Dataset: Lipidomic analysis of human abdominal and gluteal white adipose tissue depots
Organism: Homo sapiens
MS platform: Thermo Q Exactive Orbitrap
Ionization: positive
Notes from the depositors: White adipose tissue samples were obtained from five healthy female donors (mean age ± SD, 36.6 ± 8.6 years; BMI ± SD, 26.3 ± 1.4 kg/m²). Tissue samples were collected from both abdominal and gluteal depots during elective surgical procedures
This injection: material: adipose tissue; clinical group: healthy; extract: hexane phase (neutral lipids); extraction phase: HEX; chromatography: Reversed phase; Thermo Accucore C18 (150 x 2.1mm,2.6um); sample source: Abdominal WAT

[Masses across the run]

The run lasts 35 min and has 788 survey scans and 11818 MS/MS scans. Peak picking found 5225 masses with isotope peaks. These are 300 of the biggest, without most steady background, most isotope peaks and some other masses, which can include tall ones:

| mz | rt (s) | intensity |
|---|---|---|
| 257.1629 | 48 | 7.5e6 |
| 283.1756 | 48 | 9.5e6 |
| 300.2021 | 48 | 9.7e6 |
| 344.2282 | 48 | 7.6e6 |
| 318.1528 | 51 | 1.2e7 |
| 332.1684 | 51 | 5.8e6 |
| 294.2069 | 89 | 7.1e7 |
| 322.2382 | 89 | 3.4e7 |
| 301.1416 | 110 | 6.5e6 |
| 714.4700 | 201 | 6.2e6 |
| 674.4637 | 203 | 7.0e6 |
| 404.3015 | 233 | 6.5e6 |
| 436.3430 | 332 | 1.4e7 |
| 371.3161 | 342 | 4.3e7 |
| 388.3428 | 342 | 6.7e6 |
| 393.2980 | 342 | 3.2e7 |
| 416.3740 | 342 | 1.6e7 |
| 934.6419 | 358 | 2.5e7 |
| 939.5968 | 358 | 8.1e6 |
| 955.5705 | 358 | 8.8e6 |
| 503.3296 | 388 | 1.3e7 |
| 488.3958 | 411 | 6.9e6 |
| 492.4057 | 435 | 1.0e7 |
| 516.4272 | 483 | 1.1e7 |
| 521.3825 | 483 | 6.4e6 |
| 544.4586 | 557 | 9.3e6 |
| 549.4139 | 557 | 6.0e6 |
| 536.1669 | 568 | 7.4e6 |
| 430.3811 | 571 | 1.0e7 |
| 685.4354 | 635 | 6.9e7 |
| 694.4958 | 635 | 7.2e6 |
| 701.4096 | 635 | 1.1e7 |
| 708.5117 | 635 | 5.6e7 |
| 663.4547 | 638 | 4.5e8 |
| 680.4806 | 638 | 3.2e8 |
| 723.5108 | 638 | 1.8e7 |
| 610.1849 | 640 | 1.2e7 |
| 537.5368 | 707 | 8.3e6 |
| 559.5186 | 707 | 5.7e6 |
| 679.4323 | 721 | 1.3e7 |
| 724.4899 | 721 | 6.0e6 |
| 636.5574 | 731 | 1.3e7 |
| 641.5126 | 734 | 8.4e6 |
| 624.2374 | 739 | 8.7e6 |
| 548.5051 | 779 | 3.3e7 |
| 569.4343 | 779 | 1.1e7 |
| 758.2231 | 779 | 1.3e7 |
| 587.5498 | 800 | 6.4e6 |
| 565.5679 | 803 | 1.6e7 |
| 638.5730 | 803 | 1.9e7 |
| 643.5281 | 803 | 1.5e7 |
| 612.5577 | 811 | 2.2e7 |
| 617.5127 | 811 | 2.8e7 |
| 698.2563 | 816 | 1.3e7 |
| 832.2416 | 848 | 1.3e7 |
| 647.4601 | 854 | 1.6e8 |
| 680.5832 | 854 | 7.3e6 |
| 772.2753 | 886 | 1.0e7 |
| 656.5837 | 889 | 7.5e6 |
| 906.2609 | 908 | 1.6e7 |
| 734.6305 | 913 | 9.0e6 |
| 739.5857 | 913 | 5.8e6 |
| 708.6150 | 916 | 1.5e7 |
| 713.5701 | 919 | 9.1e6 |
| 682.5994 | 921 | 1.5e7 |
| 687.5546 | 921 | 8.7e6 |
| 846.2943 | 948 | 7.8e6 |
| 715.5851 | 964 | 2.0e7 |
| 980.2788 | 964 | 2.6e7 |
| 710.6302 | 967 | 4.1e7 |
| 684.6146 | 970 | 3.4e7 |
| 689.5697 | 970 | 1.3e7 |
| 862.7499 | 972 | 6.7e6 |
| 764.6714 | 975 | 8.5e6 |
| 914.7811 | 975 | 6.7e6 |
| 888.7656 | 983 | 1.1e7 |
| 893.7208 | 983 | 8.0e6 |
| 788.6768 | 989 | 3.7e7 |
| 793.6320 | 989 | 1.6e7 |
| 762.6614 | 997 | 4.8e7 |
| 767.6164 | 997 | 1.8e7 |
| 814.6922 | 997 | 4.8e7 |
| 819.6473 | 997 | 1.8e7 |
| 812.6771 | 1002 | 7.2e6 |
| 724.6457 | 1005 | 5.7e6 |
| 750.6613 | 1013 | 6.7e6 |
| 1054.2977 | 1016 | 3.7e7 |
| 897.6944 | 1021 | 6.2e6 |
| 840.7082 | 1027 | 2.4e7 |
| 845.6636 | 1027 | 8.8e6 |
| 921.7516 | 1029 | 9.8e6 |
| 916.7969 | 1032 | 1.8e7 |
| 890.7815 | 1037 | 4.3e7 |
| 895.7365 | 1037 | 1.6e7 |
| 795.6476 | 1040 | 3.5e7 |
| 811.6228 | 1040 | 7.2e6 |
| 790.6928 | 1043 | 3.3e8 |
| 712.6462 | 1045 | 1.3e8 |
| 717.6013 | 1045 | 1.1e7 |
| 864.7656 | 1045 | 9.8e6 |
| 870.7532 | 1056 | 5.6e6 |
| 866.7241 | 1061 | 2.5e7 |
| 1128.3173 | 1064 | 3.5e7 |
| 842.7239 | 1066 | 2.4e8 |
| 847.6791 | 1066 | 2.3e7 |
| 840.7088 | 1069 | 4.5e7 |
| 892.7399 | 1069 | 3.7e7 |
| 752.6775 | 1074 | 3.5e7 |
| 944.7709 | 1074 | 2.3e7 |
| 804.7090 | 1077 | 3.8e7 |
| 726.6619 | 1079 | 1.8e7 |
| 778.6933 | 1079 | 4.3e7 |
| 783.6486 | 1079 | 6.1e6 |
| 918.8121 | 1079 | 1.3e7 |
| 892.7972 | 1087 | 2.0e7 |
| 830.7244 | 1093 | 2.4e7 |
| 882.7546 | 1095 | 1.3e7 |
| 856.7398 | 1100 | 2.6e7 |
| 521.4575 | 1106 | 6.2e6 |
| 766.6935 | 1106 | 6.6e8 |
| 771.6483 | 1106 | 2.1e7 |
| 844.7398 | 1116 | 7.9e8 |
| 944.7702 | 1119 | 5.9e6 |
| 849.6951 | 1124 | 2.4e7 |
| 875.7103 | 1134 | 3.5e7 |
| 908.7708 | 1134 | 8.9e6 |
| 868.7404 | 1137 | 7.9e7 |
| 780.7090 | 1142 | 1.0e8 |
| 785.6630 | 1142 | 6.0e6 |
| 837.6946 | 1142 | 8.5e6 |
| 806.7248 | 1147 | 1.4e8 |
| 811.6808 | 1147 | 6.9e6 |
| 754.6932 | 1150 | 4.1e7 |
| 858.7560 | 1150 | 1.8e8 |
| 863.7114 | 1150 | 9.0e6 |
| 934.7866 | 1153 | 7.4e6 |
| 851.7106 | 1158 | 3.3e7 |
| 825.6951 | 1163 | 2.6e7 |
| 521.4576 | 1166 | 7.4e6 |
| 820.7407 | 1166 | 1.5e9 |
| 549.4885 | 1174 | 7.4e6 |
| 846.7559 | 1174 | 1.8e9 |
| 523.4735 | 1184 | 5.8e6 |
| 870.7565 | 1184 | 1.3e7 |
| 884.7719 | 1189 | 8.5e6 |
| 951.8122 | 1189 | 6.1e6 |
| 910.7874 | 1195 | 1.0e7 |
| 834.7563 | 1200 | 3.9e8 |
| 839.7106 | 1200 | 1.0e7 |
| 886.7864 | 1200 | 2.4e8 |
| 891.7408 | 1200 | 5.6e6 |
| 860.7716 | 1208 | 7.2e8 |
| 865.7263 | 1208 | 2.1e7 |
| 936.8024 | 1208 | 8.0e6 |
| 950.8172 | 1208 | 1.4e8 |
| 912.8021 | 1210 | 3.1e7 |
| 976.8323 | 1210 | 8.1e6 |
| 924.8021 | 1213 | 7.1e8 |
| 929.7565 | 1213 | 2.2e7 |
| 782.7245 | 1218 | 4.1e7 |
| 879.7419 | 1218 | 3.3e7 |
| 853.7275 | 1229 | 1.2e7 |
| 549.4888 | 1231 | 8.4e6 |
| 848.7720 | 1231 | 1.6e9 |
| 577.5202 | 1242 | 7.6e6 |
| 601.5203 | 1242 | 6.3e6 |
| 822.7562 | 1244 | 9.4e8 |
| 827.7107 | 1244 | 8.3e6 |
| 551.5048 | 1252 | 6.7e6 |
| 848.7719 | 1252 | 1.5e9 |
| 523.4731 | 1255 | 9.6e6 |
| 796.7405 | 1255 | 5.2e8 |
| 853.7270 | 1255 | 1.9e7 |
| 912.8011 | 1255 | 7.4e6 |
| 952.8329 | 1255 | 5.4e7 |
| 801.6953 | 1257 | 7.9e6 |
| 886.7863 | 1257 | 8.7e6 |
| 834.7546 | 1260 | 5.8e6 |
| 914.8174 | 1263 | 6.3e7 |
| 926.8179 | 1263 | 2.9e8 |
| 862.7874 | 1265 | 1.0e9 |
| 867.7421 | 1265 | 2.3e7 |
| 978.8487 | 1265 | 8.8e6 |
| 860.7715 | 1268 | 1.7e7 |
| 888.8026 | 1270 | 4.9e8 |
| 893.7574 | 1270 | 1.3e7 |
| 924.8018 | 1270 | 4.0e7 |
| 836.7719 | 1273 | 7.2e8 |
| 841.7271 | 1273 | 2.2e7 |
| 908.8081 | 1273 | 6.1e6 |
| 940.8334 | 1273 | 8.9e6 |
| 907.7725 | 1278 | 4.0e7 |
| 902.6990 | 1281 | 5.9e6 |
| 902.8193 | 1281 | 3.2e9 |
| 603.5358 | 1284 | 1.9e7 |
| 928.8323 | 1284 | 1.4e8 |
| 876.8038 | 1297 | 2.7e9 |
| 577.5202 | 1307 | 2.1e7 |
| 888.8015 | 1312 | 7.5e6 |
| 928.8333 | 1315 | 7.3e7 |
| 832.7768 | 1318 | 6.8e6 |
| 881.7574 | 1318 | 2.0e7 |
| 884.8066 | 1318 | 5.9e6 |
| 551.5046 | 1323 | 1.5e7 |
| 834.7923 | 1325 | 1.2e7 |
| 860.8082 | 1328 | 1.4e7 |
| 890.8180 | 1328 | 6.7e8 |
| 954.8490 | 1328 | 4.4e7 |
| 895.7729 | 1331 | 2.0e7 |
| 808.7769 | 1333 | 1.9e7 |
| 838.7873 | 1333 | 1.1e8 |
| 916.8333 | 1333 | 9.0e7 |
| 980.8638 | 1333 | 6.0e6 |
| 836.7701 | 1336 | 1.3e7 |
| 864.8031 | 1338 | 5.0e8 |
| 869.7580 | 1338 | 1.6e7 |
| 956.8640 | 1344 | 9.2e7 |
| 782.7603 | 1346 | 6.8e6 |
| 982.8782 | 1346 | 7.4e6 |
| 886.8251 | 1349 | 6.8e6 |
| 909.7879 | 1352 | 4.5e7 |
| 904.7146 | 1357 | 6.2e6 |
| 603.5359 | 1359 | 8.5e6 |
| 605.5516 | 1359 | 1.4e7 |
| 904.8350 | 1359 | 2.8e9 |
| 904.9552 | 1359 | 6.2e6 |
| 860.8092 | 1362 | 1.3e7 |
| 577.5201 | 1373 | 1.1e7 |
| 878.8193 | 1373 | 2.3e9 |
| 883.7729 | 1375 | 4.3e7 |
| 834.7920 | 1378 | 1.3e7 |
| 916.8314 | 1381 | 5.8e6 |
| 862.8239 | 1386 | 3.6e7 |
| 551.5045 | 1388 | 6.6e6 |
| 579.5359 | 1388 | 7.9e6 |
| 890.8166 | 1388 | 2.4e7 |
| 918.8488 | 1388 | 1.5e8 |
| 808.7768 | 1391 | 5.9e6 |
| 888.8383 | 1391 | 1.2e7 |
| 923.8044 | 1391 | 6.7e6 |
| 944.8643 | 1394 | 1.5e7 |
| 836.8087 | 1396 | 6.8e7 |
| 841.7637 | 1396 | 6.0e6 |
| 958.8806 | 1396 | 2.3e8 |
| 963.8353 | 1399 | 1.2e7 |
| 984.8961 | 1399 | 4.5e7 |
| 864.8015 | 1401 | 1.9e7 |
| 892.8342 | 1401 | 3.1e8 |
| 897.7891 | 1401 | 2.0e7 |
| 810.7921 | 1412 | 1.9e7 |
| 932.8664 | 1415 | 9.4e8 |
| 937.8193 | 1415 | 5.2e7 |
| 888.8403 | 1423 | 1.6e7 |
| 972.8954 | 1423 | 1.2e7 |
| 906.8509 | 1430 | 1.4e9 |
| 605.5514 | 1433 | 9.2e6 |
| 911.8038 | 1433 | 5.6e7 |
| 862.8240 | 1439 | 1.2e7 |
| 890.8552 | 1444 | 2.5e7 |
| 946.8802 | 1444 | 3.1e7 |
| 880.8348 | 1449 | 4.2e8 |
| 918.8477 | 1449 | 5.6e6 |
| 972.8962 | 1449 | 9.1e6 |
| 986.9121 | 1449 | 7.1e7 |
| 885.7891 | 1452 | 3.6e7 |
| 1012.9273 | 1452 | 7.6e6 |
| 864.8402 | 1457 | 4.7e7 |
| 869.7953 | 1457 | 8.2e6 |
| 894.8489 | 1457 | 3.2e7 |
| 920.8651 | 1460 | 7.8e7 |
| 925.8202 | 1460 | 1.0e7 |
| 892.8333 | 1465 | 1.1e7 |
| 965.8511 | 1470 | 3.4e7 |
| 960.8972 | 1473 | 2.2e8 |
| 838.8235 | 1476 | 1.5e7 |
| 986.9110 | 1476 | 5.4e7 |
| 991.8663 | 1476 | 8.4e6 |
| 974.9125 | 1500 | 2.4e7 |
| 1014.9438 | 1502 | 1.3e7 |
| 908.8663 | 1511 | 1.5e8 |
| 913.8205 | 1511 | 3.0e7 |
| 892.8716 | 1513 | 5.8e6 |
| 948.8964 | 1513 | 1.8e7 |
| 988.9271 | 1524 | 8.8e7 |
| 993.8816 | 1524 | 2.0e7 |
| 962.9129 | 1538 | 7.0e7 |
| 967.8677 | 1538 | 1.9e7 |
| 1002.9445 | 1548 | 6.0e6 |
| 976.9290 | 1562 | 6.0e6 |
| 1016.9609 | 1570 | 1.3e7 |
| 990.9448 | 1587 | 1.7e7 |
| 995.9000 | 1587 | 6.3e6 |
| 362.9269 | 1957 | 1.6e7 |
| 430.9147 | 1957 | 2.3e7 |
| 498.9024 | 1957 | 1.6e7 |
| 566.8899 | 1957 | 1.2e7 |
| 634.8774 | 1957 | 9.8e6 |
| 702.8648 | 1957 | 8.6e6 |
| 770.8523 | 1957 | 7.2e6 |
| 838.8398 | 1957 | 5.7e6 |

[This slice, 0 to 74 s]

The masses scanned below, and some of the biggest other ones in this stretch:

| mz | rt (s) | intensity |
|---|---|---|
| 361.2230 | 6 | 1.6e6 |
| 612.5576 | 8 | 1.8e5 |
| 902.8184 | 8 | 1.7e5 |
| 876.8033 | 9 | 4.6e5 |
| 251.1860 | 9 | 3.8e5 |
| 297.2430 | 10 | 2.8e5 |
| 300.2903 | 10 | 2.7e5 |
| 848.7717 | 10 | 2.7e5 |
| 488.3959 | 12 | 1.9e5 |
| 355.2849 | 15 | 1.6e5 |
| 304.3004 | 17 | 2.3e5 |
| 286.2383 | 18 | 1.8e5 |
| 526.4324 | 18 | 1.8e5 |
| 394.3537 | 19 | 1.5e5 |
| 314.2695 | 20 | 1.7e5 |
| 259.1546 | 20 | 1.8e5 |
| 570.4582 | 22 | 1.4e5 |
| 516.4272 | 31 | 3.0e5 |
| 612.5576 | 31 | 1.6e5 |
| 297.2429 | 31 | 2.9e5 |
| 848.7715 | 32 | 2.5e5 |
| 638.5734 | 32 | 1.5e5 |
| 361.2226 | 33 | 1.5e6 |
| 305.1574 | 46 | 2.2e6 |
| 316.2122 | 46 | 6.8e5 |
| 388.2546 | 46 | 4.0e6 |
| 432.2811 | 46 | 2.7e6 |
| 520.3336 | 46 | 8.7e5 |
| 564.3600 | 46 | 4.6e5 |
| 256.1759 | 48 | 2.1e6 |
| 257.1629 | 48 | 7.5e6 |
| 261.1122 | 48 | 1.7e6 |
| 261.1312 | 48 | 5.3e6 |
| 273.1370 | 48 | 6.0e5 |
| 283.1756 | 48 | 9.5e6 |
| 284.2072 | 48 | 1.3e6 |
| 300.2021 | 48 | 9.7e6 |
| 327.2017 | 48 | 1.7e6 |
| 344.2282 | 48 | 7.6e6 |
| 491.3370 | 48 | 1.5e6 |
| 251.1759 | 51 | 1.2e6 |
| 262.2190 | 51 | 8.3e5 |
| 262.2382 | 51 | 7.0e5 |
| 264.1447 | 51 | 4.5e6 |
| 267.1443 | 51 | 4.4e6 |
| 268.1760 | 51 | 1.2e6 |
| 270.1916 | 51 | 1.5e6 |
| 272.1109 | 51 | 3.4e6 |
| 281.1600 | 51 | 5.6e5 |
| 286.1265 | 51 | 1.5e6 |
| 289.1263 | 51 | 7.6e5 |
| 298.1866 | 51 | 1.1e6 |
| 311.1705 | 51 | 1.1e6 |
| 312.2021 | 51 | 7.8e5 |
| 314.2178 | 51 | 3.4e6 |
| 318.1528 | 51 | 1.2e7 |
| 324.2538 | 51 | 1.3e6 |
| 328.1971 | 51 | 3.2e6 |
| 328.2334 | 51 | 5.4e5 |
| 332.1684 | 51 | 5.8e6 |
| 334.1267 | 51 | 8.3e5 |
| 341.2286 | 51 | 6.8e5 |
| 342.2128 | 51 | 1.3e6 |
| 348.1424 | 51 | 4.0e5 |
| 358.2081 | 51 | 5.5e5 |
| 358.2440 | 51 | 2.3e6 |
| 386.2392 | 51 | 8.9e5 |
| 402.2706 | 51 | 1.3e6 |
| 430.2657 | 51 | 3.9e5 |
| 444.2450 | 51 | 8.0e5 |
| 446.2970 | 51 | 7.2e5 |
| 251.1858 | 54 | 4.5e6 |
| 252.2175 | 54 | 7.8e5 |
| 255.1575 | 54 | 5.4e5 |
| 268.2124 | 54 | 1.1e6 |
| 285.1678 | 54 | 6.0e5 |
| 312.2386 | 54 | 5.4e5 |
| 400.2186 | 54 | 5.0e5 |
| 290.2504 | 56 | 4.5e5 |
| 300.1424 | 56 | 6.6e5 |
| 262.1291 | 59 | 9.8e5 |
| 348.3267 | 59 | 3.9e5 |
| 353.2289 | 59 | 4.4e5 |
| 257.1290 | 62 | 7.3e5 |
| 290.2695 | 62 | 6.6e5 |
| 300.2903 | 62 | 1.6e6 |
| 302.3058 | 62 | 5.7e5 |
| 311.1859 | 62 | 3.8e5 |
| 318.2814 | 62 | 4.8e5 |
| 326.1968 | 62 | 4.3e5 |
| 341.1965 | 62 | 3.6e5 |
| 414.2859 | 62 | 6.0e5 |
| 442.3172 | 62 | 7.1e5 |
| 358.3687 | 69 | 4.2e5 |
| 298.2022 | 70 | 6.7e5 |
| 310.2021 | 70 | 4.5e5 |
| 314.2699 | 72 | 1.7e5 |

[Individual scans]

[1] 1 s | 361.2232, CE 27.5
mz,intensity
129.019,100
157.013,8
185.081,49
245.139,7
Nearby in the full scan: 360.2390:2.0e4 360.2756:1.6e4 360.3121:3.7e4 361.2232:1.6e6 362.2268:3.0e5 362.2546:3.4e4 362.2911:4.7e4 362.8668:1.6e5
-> Neutral formula C18H32O7 ([M+H]+); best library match Tributyl citrate, SMILES C(C)CCOC(=O)CC(O)(CC(=O)OCCCC)C(=O)OCCCC. (Organic acids and derivatives > Carboxylic acids and derivatives).
Annotated peaks:
m/z 129.019 C5H5O4+
m/z 157.013 C6H5O5+
m/z 185.081 C9H13O4+

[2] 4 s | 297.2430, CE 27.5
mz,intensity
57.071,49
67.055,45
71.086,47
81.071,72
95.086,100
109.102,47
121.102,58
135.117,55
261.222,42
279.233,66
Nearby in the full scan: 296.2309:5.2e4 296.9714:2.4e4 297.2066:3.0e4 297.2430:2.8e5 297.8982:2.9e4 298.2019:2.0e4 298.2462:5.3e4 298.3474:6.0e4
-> Ion formula C18H33O3+; adduct and structure open.
Annotated peaks:
m/z 57.071 C4H9+
m/z 67.055 C5H7+
m/z 71.086 C5H11+
m/z 81.071 C6H9+
m/z 95.086 C7H11+
m/z 109.102 C8H13+
m/z 261.222 C18H29O+ (2 H2O lost)
m/z 279.233 C18H31O2+ (H2O lost)

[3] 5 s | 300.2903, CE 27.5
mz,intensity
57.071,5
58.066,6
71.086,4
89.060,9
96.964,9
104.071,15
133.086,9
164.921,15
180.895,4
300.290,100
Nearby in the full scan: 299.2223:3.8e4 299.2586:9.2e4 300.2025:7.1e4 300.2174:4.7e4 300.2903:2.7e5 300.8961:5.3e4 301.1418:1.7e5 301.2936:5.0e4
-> Ion formula C18H38NO2+; adduct and structure open.
Annotated peaks:
m/z 57.071 C4H9+
m/z 58.066 C3H8N+
m/z 71.086 C5H11+
m/z 104.071 C4H10NO2+
m/z 300.290 C18H38NO2+ (precursor)

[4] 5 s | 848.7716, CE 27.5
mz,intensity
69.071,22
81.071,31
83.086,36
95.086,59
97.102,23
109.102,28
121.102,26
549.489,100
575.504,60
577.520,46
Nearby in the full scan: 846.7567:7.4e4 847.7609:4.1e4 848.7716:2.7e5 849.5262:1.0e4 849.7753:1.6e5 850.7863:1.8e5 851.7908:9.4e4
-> triacylglycerol; TG 50:2; C53H98O6; [M+NH4]+.
Annotated peaks:
m/z 69.071 C5H9+
m/z 81.071 C6H9+
m/z 83.086 C6H11+
m/z 95.086 C7H11+
m/z 97.102 C7H13+
m/z 109.102 C8H13+
m/z 549.489 C35H65O4+
m/z 575.504 C37H67O4+
m/z 577.520 C37H69O4+

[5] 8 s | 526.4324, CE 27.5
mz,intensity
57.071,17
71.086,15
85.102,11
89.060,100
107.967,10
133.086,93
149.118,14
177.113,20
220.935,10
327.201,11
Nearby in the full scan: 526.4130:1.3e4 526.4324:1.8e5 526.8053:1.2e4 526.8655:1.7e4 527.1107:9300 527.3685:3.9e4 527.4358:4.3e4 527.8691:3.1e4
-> C27H60NO8+; most likely C27H56O8 as [M+NH4]+. No structure assigned. Class: Organooxygen compounds.
Annotated peaks:
m/z 57.071 C4H9+
m/z 71.086 C5H11+
m/z 85.102 C6H13+
Candidates for C27H56O8 [M+NH4]+, with the chance of each:
CCCCCCCCCCCCCOCCOCCOCCOCCOCCOCCOCCO 0.30
CC(C)CCCCCCCCCCOCCOCCOCCOCCOCCOCCOCCO 0.07
none of these 0.63

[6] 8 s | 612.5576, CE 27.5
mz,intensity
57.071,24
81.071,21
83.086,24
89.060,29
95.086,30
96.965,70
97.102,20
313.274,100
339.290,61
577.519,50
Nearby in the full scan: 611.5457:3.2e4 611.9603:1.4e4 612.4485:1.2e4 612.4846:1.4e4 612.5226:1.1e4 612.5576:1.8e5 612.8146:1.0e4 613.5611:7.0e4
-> Lipid: DG 16:0_18:1 (C37H70O5, [M+NH4]+). Double-bond positions are not determined.
Annotated peaks:
m/z 57.071 C4H9+
m/z 81.071 C6H9+
m/z 83.086 C6H11+
m/z 95.086 C7H11+
m/z 97.102 C7H13+
m/z 313.274 C19H37O3+
m/z 339.290 C21H39O3+

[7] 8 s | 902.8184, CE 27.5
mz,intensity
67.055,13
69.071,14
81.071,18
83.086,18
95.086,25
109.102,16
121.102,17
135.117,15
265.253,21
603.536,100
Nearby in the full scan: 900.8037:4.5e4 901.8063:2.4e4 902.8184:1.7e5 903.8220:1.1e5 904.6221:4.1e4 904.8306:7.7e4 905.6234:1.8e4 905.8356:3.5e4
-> [M+NH4]+ of TG 54:3, C57H104O6 (rule-based lipid annotation).
Annotated peaks:
m/z 67.055 C5H7+
m/z 69.071 C5H9+
m/z 81.071 C6H9+
m/z 83.086 C6H11+
m/z 95.086 C7H11+
m/z 109.102 C8H13+
m/z 265.253 C18H33O+
m/z 603.536 C39H71O4+

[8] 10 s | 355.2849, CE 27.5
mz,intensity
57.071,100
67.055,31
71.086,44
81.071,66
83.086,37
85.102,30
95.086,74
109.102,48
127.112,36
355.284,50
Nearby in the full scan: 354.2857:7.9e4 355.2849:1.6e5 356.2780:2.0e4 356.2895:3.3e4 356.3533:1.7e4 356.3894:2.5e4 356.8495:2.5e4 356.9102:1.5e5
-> Ion formula C21H39O4+; adduct and structure open.
Annotated peaks:
m/z 57.071 C4H9+
m/z 67.055 C5H7+
m/z 71.086 C5H11+
m/z 81.071 C6H9+
m/z 83.086 C6H11+
m/z 85.102 C6H13+
m/z 95.086 C7H11+
m/z 109.102 C8H13+
m/z 127.112 C8H15O+
m/z 355.284 C21H39O4+ (precursor)

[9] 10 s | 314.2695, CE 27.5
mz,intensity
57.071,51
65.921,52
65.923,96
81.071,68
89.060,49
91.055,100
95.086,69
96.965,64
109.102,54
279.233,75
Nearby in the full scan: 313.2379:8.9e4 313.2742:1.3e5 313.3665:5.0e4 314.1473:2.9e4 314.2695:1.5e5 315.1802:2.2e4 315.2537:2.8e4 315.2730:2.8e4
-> Ion formula C18H36NO3+; adduct and structure open.
Annotated peaks:
m/z 57.071 C4H9+
m/z 81.071 C6H9+
m/z 91.055 C7H7+
m/z 95.086 C7H11+
m/z 109.102 C8H13+
m/z 279.233 C18H31O2+ (H2O + NH3 lost)

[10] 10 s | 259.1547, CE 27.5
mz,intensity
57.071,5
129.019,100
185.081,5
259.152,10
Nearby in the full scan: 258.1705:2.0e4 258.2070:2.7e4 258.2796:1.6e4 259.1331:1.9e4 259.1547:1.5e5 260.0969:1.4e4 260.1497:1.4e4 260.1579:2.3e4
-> C13H23O5+; most likely C13H22O5 as [M+H]+. No structure assigned. Class: Keto acids and derivatives.
Annotated peaks:
m/z 57.071 C4H9+
m/z 129.019 C5H5O4+
m/z 185.081 C9H13O4+ (C4H10O lost)
m/z 259.152 C13H23O5+ (precursor)
Candidates for C13H22O5 [M+H]+, with the chance of each:
bis(2-methylpropyl) 3-oxopentanedioate, CC(C)COC(=O)CC(=O)CC(=O)OCC(C)C 0.07
dibutyl 3-oxopentanedioate, CCCCOC(=O)CC(=O)CC(=O)OCCCC 0.07
dibutyl 2-acetylpropanedioate, CCCCOC(=O)C(C(C)=O)C(=O)OCCCC 0.06
bis(2-methylpropyl) 2-acetylpropanedioate, CC(=O)C(C(=O)OCC(C)C)C(=O)OCC(C)C 0.05
none of these 0.75

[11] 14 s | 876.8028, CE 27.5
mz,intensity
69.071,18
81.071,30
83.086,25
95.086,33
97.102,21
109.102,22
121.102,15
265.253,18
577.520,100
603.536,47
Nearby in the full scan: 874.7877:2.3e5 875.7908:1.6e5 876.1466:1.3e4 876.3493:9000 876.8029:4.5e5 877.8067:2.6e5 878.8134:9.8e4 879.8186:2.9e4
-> [M+NH4]+ of TG 52:2, C55H102O6 (rule-based lipid annotation).
Annotated peaks:
m/z 69.071 C5H9+
m/z 81.071 C6H9+
m/z 83.086 C6H11+
m/z 95.086 C7H11+
m/z 97.102 C7H13+
m/z 109.102 C8H13+
m/z 265.253 C18H33O+
m/z 577.520 C37H69O4+
m/z 603.536 C39H71O4+

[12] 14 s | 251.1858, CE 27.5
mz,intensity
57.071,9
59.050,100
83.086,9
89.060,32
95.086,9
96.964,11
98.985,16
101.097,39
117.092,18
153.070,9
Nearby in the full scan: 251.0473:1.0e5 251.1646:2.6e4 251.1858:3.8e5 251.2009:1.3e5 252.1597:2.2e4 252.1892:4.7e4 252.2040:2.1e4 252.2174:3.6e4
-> C12H27O5+; most likely C12H26O5 as [M+H]+. No structure assigned.
Annotated peaks:
m/z 57.071 C4H9+
m/z 59.050 C3H7O+
m/z 83.086 C6H11+
m/z 89.060 C4H9O2+
m/z 95.086 C7H11+
m/z 101.097 C6H13O+
m/z 117.092 C6H13O2+

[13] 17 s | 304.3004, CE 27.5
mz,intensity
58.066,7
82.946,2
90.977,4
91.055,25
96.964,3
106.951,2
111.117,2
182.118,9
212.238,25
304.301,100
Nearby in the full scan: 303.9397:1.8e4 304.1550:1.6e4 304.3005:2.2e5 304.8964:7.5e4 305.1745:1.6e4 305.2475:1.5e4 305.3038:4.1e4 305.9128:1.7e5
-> Benzododecinium, CCCCCCCCCCCC[N+](C)(C)Cc1ccccc1 or a close isomer (C21H38N, [M]+). Class: Benzene and substituted derivatives.
Annotated peaks:
m/z 58.066 C3H8N+
m/z 91.055 C7H7+
m/z 111.117 C8H15+
m/z 212.238 C14H30N+ (C7H8 lost)
m/z 304.301 C21H38N+ (precursor)

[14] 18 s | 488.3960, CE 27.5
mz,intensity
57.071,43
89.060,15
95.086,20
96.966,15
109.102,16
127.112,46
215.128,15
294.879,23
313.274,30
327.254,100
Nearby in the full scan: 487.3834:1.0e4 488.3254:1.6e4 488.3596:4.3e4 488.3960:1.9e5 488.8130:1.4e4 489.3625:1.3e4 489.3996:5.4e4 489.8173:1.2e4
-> Ion formula probably C27H54NO6+.
Annotated peaks:
m/z 57.071 C4H9+
m/z 95.086 C7H11+
m/z 109.102 C8H13+
m/z 127.112 C8H15O+
m/z 215.128 C11H19O4+
m/z 327.254 C19H35O4+

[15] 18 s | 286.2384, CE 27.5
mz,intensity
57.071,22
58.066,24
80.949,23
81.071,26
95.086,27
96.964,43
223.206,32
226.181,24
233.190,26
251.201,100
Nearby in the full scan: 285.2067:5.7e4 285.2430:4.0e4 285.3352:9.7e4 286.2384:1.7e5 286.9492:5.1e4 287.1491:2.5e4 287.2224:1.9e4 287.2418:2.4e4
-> Ion formula C16H32NO3+; adduct and structure open.
Annotated peaks:
m/z 57.071 C4H9+
m/z 81.071 C6H9+
m/z 95.086 C7H11+
m/z 223.206 C15H27O+ (CH5NO2 lost)
m/z 226.181 C13H24NO2+ (C3H8O lost)
m/z 233.190 C16H25O+ (2 H2O + NH3 lost)
m/z 251.201 C16H27O2+ (H2O + NH3 lost)

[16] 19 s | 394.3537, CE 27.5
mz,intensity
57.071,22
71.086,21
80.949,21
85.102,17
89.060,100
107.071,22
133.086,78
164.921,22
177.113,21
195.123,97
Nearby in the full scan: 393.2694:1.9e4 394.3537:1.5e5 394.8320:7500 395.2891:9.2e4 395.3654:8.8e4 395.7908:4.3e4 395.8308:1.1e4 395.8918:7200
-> C21H48NO5+; most likely C21H44O5 as [M+NH4]+. No structure assigned. Class: Organooxygen compounds.
Annotated peaks:
m/z 57.071 C4H9+
m/z 71.086 C5H11+
m/z 85.102 C6H13+
m/z 107.071 C4H11O3+
m/z 195.123 C8H19O5+

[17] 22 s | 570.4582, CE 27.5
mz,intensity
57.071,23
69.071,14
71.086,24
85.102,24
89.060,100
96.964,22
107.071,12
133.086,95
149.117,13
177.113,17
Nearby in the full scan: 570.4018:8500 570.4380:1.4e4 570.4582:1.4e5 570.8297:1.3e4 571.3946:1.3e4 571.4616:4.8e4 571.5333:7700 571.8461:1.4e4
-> C29H64NO9+; most likely C29H60O9 as [M+NH4]+. No structure assigned. Class: Organooxygen compounds.
Annotated peaks:
m/z 57.071 C4H9+
m/z 69.071 C5H9+
m/z 71.086 C5H11+
m/z 85.102 C6H13+
m/z 89.060 C4H9O2+
m/z 107.071 C4H11O3+
m/z 133.086 C6H13O3+
m/z 177.113 C8H17O4+
Candidates for C29H60O9 [M+NH4]+, with the chance of each:
CCCCCCCCCCCCCOCCOCCOCCOCCOCCOCCOCCOCCO 0.13
CCCCCCCCCCCC(C)OCCOCCOCCOCCOCCOCCOCCOCCO 0.10
CCCCCCCCCCOCCOCCOCCOCCOCCOCCOCCOCCOC(C)C 0.05
CC(C)CCCCCCCCCCOCCOCCOCCOCCOCCOCCOCCOCCO 0.03
none of these 0.69

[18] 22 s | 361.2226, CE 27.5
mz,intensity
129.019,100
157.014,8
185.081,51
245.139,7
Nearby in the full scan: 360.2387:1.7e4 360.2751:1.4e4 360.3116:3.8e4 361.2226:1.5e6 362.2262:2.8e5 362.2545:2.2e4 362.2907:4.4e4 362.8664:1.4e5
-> Neutral formula C18H32O7 ([M+H]+); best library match Tributyl citrate, SMILES C(CC)COC(=O)CC(O)(CC(=O)OCCCC)C(=O)OCCCC. Compound class: Organic acids and derivatives > Carboxylic acids and derivatives.
Annotated peaks:
m/z 129.019 C5H5O4+
m/z 157.014 C6H5O5+
m/z 185.081 C9H13O4+

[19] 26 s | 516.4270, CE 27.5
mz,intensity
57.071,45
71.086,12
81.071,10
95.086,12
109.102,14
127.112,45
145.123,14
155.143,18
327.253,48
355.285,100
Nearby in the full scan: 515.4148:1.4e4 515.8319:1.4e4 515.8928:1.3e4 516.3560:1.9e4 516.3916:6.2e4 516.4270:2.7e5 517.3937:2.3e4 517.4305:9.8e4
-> C29H58NO6+; most likely C29H54O6 as [M+NH4]+. No structure assigned. Class: Glycerolipids.
Annotated peaks:
m/z 57.071 C4H9+
m/z 71.086 C5H11+
m/z 81.071 C6H9+
m/z 95.086 C7H11+
m/z 109.102 C8H13+
m/z 127.112 C8H15O+
m/z 145.123 C8H17O2+
m/z 155.143 C10H19O+
m/z 327.253 C19H35O4+
m/z 355.285 C21H39O4+

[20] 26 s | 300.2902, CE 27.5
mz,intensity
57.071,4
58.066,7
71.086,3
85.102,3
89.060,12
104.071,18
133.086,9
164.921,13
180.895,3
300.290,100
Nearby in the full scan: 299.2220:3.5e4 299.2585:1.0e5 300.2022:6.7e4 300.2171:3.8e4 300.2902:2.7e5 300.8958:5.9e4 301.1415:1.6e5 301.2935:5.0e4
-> Ion formula C18H38NO2+; adduct and structure open.
Annotated peaks:
m/z 57.071 C4H9+
m/z 58.066 C3H8N+
m/z 71.086 C5H11+
m/z 85.102 C6H13+
m/z 104.071 C4H10NO2+
m/z 300.290 C18H38NO2+ (precursor)

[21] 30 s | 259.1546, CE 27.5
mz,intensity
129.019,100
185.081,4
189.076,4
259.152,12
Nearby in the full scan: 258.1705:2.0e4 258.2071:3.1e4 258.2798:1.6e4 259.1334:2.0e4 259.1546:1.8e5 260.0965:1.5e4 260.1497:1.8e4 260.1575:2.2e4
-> C13H23O5+; most likely C13H22O5 as [M+H]+. No structure assigned. Class: Keto acids and derivatives.
Annotated peaks:
m/z 129.019 C5H5O4+
m/z 185.081 C9H13O4+ (C4H10O lost)
m/z 189.076 C8H13O5+ (C5H10 lost)
Candidates for C13H22O5 [M+H]+, with the chance of each:
bis(2-methylpropyl) 3-oxopentanedioate, CC(C)COC(=O)CC(=O)CC(=O)OCC(C)C 0.07
dibutyl 3-oxopentanedioate, CCCCOC(=O)CC(=O)CC(=O)OCCCC 0.07
dibutyl 2-acetylpropanedioate, CCCCOC(=O)C(C(C)=O)C(=O)OCCCC 0.06
bis(2-methylpropyl) 2-acetylpropanedioate, CC(=O)C(C(=O)OCC(C)C)C(=O)OCC(C)C 0.05
none of these 0.75

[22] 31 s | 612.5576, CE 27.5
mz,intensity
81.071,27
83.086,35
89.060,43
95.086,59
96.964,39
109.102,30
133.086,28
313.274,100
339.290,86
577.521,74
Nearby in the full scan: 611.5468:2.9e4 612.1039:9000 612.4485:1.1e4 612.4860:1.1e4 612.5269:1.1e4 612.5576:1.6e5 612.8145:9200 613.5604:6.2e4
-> Lipid: DG 16:0_18:1 (C37H70O5, [M+NH4]+).
Annotated peaks:
m/z 81.071 C6H9+
m/z 83.086 C6H11+
m/z 95.086 C7H11+
m/z 109.102 C8H13+
m/z 339.290 C21H39O3+
m/z 577.521 C37H69O4+ (H2O + NH3 lost)

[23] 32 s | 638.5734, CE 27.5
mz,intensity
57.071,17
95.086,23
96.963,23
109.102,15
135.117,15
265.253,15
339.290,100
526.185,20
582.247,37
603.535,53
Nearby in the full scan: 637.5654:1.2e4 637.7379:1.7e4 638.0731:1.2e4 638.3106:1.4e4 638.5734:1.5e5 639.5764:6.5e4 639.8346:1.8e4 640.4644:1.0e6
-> Lipid: DG 18:1_18:1 (C39H72O5, [M+NH4]+).
Annotated peaks:
m/z 57.071 C4H9+
m/z 95.086 C7H11+
m/z 109.102 C8H13+
m/z 265.253 C18H33O+
m/z 339.290 C21H39O3+
m/z 603.535 C39H71O4+ (H2O + NH3 lost)

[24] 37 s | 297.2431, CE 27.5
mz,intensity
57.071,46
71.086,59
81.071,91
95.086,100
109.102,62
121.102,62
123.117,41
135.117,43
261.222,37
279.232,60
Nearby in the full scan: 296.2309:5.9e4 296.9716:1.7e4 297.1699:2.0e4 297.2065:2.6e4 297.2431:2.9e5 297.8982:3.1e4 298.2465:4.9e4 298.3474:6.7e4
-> Ion formula C18H33O3+; adduct and structure open.
Annotated peaks:
m/z 57.071 C4H9+
m/z 71.086 C5H11+
m/z 81.071 C6H9+
m/z 95.086 C7H11+
m/z 109.102 C8H13+
m/z 261.222 C18H29O+ (2 H2O lost)
m/z 279.232 C18H31O2+ (H2O lost)

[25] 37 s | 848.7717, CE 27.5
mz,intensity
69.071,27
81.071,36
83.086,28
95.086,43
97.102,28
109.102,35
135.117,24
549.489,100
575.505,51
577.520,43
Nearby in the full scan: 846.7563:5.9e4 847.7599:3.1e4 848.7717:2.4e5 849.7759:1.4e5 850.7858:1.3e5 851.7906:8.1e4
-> [M+NH4]+ of TG 50:2, C53H98O6 (rule-based lipid annotation). Sum composition; the individual chains are not resolved.
Annotated peaks:
m/z 69.071 C5H9+
m/z 81.071 C6H9+
m/z 83.086 C6H11+
m/z 95.086 C7H11+
m/z 97.102 C7H13+
m/z 109.102 C8H13+
m/z 549.489 C35H65O4+
m/z 575.505 C37H67O4+
m/z 577.520 C37H69O4+

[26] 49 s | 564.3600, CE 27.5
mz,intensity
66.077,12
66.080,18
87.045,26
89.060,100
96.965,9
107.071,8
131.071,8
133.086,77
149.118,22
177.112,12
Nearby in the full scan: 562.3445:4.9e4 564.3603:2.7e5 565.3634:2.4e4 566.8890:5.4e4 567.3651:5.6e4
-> Best structure, with high confidence: dodecaethylene glycol, OCCOCCOCCOCCOCCOCCOCCOCCOCCOCCOCCOCCO (C24H50O13, [M+NH4]+). Class: Organooxygen compounds.
Annotated peaks:
m/z 87.045 C4H7O2+
m/z 89.060 C4H9O2+ from *CCOCCO
m/z 107.071 C4H11O3+ from *OCCOCCO
m/z 131.071 C6H11O3+
m/z 133.086 C6H13O3+ from *CCOCCOCCO
m/z 177.112 C8H17O4+ from *CCOCCOCCOCCO
Candidates for C24H50O13 [M+NH4]+, with the chance of each:
dodecaethylene glycol, OCCOCCOCCOCCOCCOCCOCCOCCOCCOCCOCCOCCO 0.92
none of these 0.08

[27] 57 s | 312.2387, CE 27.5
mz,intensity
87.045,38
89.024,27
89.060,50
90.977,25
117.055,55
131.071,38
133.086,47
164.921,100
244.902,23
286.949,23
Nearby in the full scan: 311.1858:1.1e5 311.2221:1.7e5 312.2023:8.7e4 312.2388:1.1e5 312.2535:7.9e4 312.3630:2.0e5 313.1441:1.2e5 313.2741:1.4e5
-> Ion formula probably C14H34NO6+. Class: Organooxygen compounds. The spectrum may be mixed.
Annotated peaks:
m/z 87.045 C4H7O2+
m/z 89.024 C3H5O3+
m/z 89.060 C4H9O2+
m/z 117.055 C5H9O3+
m/z 131.071 C6H11O3+
m/z 133.086 C6H13O3+
Candidates for C14H30O6 [M+NH4]+, with the chance of each:
2-[2-[2-[2-(2-butoxyethoxy)ethoxy]ethoxy]ethoxy]ethanol, CCCCOCCOCCOCCOCCOCCO 0.41
none of these 0.59

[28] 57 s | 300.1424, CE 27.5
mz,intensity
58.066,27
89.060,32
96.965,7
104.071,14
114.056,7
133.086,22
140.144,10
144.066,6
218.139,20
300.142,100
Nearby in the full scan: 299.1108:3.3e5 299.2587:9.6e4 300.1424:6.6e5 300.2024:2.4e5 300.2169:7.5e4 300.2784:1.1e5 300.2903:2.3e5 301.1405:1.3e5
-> Small ions: 144.066 C6H10NO3+, 140.144 C9H18N+, 133.086 C6H13O3+, 114.056 C5H8NO2+, 104.071 C4H10NO2+, 89.060 C4H9O2+. Possible markers: 133.086 (polyethylene glycol unit), 89.060 (polyethylene glycol unit). The spectrum may be mixed.

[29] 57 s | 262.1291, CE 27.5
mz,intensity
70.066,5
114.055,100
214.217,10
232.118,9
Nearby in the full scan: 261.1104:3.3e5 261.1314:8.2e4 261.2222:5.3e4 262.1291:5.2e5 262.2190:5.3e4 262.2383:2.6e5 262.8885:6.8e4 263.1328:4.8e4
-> Ion formula C11H20NO6+; adduct and structure open.
Annotated peaks:
m/z 70.066 C4H8N+
m/z 114.055 C5H8NO2+
m/z 232.118 C10H18NO5+ (CH2O lost)

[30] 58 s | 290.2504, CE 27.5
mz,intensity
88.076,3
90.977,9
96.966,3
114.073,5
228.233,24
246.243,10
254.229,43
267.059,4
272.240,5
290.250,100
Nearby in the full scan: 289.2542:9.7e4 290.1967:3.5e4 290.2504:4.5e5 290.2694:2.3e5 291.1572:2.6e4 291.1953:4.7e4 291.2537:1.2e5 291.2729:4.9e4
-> Ion formula probably C16H34NO3+. The selected precursor is its M+2 isotope peak.

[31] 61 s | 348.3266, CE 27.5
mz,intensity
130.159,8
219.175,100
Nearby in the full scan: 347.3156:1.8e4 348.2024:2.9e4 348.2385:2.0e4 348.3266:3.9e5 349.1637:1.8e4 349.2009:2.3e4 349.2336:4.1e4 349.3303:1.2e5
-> Ion formula C23H42NO+; adduct and structure open. Class: Benzene and substituted derivatives.
Annotated peaks:
m/z 130.159 C8H20N+
m/z 219.175 C15H23O+

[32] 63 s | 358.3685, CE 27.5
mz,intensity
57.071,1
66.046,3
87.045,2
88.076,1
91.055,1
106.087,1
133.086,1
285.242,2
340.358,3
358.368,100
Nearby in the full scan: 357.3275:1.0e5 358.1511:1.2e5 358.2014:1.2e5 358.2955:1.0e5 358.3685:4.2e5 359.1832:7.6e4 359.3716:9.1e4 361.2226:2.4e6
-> Ion formula probably C22H48NO2+.
Annotated peaks:
m/z 57.071 C4H9+
m/z 87.045 C4H7O2+
m/z 88.076 C4H10NO+
m/z 106.087 C4H12NO2+
m/z 340.358 C22H46NO+ (H2O lost)
m/z 358.368 C22H48NO2+ (precursor)
Candidates for C22H44O2 [M+NH4]+, with the chance of each:
behenic-acid, CCCCCCCCCCCCCCCCCCCCCC(=O)O 0.23
none of these 0.77

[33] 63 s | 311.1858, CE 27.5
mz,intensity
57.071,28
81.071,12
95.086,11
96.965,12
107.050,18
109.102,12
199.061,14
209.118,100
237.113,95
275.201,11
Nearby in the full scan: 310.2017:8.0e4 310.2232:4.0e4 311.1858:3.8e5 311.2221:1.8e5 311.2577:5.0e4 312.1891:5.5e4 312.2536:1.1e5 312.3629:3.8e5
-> C17H27O5+; most likely C17H26O5 as [M+H]+. No structure assigned.
Annotated peaks:
m/z 57.071 C4H9+
m/z 81.071 C6H9+
m/z 95.086 C7H11+
m/z 107.050 C7H7O+
m/z 109.102 C8H13+
m/z 199.061 C9H11O5+
m/z 209.118 C12H17O3+
m/z 237.113 C13H17O4+ (C4H10O lost)

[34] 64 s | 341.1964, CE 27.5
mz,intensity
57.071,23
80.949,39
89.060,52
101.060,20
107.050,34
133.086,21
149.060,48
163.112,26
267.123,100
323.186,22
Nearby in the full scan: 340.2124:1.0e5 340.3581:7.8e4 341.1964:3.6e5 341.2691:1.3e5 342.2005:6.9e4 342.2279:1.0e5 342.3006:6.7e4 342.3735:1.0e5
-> Ion formula probably C18H29O6+.
Annotated peaks:
m/z 57.071 C4H9+
m/z 89.060 C4H9O2+
m/z 101.060 C5H9O2+
m/z 107.050 C7H7O+
m/z 133.086 C6H13O3+
m/z 149.060 C9H9O2+
m/z 163.112 C11H15O+
m/z 267.123 C14H19O5+ (C4H10O lost)
m/z 323.186 C18H27O5+ (H2O lost)

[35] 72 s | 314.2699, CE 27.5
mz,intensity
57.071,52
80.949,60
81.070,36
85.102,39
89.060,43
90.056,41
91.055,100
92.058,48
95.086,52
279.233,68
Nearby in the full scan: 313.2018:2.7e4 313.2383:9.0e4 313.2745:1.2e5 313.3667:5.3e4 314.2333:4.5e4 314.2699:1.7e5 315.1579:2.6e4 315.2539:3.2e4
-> Ion formula probably C18H36NO3+. The spectrum may be mixed.
Annotated peaks:
m/z 57.071 C4H9+
m/z 81.070 C6H9+
m/z 85.102 C6H13+
m/z 90.056 C3H8NO2+
m/z 91.055 C7H7+
m/z 95.086 C7H11+
m/z 279.233 C18H31O2+ (H2O + NH3 lost)

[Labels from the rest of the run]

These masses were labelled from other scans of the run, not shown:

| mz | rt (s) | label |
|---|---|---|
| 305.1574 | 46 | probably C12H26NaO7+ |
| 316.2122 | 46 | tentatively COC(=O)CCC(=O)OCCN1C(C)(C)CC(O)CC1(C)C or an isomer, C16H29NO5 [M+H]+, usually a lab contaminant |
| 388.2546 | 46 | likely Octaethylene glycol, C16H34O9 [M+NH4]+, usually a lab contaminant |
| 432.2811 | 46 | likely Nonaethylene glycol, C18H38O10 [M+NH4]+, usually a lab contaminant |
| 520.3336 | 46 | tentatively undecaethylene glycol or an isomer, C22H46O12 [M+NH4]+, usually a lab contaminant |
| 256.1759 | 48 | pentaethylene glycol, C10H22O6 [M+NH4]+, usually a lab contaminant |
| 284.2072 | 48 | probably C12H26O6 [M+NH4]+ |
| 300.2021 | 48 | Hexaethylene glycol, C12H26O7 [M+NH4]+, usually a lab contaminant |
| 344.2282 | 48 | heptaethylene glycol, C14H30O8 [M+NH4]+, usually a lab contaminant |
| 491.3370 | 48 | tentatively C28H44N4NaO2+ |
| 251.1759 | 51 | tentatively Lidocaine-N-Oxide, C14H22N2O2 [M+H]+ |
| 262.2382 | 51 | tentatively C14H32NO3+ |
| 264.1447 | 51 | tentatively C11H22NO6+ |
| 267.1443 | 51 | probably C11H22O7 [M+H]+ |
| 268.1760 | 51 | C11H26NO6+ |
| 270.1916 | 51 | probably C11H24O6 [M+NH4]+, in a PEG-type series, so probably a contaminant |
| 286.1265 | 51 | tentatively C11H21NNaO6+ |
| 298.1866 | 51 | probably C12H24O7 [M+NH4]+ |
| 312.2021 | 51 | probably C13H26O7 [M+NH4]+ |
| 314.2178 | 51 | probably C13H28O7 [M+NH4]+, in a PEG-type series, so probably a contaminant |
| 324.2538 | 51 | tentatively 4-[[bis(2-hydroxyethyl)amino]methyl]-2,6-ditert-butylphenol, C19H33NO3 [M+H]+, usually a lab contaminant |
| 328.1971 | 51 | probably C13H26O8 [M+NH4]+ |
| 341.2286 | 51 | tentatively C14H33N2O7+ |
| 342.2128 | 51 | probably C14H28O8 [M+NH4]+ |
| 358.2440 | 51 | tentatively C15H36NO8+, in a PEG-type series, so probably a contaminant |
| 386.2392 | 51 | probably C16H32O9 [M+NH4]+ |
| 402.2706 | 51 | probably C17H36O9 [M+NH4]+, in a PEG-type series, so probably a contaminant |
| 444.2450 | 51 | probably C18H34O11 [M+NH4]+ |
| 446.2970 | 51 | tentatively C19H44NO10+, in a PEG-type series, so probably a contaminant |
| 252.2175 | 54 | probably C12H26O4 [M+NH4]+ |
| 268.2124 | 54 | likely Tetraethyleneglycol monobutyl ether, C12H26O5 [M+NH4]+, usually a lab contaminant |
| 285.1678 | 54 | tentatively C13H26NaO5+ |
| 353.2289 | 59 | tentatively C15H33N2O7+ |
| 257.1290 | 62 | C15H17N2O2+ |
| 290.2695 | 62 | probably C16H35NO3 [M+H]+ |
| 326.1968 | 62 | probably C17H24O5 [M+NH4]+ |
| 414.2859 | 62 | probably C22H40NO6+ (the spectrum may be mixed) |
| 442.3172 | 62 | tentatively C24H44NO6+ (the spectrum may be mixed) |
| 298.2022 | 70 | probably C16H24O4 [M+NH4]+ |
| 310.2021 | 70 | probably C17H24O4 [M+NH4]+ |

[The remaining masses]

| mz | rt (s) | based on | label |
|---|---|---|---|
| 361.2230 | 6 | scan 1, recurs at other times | putatively Tributyl citrate, C18H32O7 [M+H]+, usually a lab contaminant (perhaps background, or a peak's tail) |
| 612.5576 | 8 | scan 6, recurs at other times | DG 16:0_18:1, C37H70O5 [M+NH4]+ (perhaps background, or a peak's tail) |
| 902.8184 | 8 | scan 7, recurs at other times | TG 54:3, C57H104O6 [M+NH4]+ (perhaps background, or a peak's tail) |
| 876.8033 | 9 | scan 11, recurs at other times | TG 52:2, C55H102O6 [M+NH4]+ (perhaps background, or a peak's tail) |
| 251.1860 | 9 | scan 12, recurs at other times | probably C12H26O5 [M+H]+ (perhaps background, or a peak's tail) |
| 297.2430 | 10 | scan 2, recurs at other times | C18H33O3+ (perhaps background, or a peak's tail) |
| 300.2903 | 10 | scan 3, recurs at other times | C18H38NO2+ (perhaps background, or a peak's tail) |
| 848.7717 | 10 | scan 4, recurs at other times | TG 50:2, C53H98O6 [M+NH4]+ (perhaps background, or a peak's tail) |
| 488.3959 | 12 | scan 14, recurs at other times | tentatively C27H54NO6+ (perhaps background, or a peak's tail) |
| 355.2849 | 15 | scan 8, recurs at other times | C21H39O4+ (perhaps background, or a peak's tail) |
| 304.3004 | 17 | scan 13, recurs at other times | Benzododecinium or an isomer, C21H38N [M]+, usually a lab contaminant (perhaps background, or a peak's tail) |
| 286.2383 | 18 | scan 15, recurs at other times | C16H32NO3+ (perhaps background, or a peak's tail) |
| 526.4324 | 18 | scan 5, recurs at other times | probably C27H56O8 [M+NH4]+ (perhaps background, or a peak's tail) |
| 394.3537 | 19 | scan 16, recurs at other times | probably C21H44O5 [M+NH4]+ (perhaps background, or a peak's tail) |
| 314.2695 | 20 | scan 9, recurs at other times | C18H36NO3+ (perhaps background, or a peak's tail) |
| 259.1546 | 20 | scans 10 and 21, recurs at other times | probably C13H22O5 [M+H]+ (perhaps background, or a peak's tail) |
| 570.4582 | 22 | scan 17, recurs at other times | probably C29H60O9 [M+NH4]+ (perhaps background, or a peak's tail) |
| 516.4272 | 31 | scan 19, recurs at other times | probably C29H54O6 [M+NH4]+ (perhaps background, or a peak's tail) |
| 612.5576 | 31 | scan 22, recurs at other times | DG 16:0_18:1, C37H70O5 [M+NH4]+ (perhaps background, or a peak's tail) |
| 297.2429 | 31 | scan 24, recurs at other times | C18H33O3+ (perhaps background, or a peak's tail) |
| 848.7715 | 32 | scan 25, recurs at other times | TG 50:2, C53H98O6 [M+NH4]+ (perhaps background, or a peak's tail) |
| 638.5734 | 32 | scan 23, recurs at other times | DG 18:1_18:1, C39H72O5 [M+NH4]+ (perhaps background, or a peak's tail) |
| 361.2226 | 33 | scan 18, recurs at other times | putatively Tributyl citrate, C18H32O7 [M+H]+, usually a lab contaminant (perhaps background, or a peak's tail) |
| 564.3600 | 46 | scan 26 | dodecaethylene glycol, C24H50O13 [M+NH4]+, usually a lab contaminant |
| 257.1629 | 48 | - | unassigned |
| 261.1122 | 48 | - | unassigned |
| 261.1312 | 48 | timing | probably [M+Na]+ of the molecule that gives 256.1759 (pentaethylene glycol), usually a lab contaminant |
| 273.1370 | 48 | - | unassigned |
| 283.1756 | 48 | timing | probably [M+H]+ of the molecule that gives 300.2021 (Hexaethylene glycol), usually a lab contaminant |
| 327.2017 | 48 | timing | probably [M+H]+ of the molecule that gives 344.2282 (heptaethylene glycol), usually a lab contaminant |
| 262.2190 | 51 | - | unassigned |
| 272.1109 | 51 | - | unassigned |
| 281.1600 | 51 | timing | probably [M+H]+ of the molecule that gives 298.1866 (C12H24O7) |
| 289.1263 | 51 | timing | probably [M+Na]+ of the molecule that gives 267.1443 (C11H22O7) |
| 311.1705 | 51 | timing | probably [M+H]+ of the molecule that gives 328.1971 (C13H26O8) |
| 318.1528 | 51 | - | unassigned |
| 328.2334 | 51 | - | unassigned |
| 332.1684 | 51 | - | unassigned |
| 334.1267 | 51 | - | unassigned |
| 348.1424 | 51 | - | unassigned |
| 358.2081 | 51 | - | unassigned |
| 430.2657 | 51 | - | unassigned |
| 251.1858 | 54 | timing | probably [M+H]+ of the molecule that gives 268.2124 (likely Tetraethyleneglycol monobutyl ether), usually a lab contaminant |
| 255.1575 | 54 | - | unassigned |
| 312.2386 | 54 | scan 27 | tentatively C14H34NO6+ (the spectrum may be mixed) |
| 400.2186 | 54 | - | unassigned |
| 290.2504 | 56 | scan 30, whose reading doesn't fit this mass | unassigned |
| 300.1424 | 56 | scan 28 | unassigned |
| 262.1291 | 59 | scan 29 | C11H20NO6+ |
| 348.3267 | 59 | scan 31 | C23H42NO+ |
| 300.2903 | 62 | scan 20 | C18H38NO2+ |
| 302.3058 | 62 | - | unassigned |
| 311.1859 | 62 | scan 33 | probably C17H26O5 [M+H]+ |
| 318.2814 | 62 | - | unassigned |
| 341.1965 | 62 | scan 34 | tentatively C18H29O6+ |
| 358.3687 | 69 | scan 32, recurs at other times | tentatively C22H48NO2+ (perhaps background, or a peak's tail) |
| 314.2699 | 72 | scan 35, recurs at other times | tentatively C18H36NO3+ (the spectrum may be mixed) (perhaps background, or a peak's tail) |

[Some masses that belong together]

- At 48 s, 2 masses probably come from one molecule, Hexaethylene glycol (C12H26O7), usually a lab contaminant: 300.2021 [M+NH4]+ and 283.1756 [M+H]+.
- At 48 s, 2 masses probably come from one molecule, heptaethylene glycol (C14H30O8), usually a lab contaminant: 344.2282 [M+NH4]+ and 327.2017 [M+H]+.
- At 48 s, 2 masses probably come from one molecule, pentaethylene glycol (C10H22O6), usually a lab contaminant: 256.1759 [M+NH4]+ and 261.1312 [M+Na]+.
- At 51 s, 2 masses probably come from one molecule, C11H22O7: 267.1443 [M+H]+ and 289.1263 [M+Na]+.
- At 51 s, 2 masses probably come from one molecule, C13H26O8: 328.1971 [M+NH4]+ and 311.1705 [M+H]+.
- At 51 s, 2 masses probably come from one molecule, C12H24O7: 298.1866 [M+NH4]+ and 281.1600 [M+H]+.
- At 54 s, 2 masses probably come from one molecule, likely Tetraethyleneglycol monobutyl ether (C12H26O5), usually a lab contaminant: 268.2124 [M+NH4]+ and 251.1858 [M+H]+.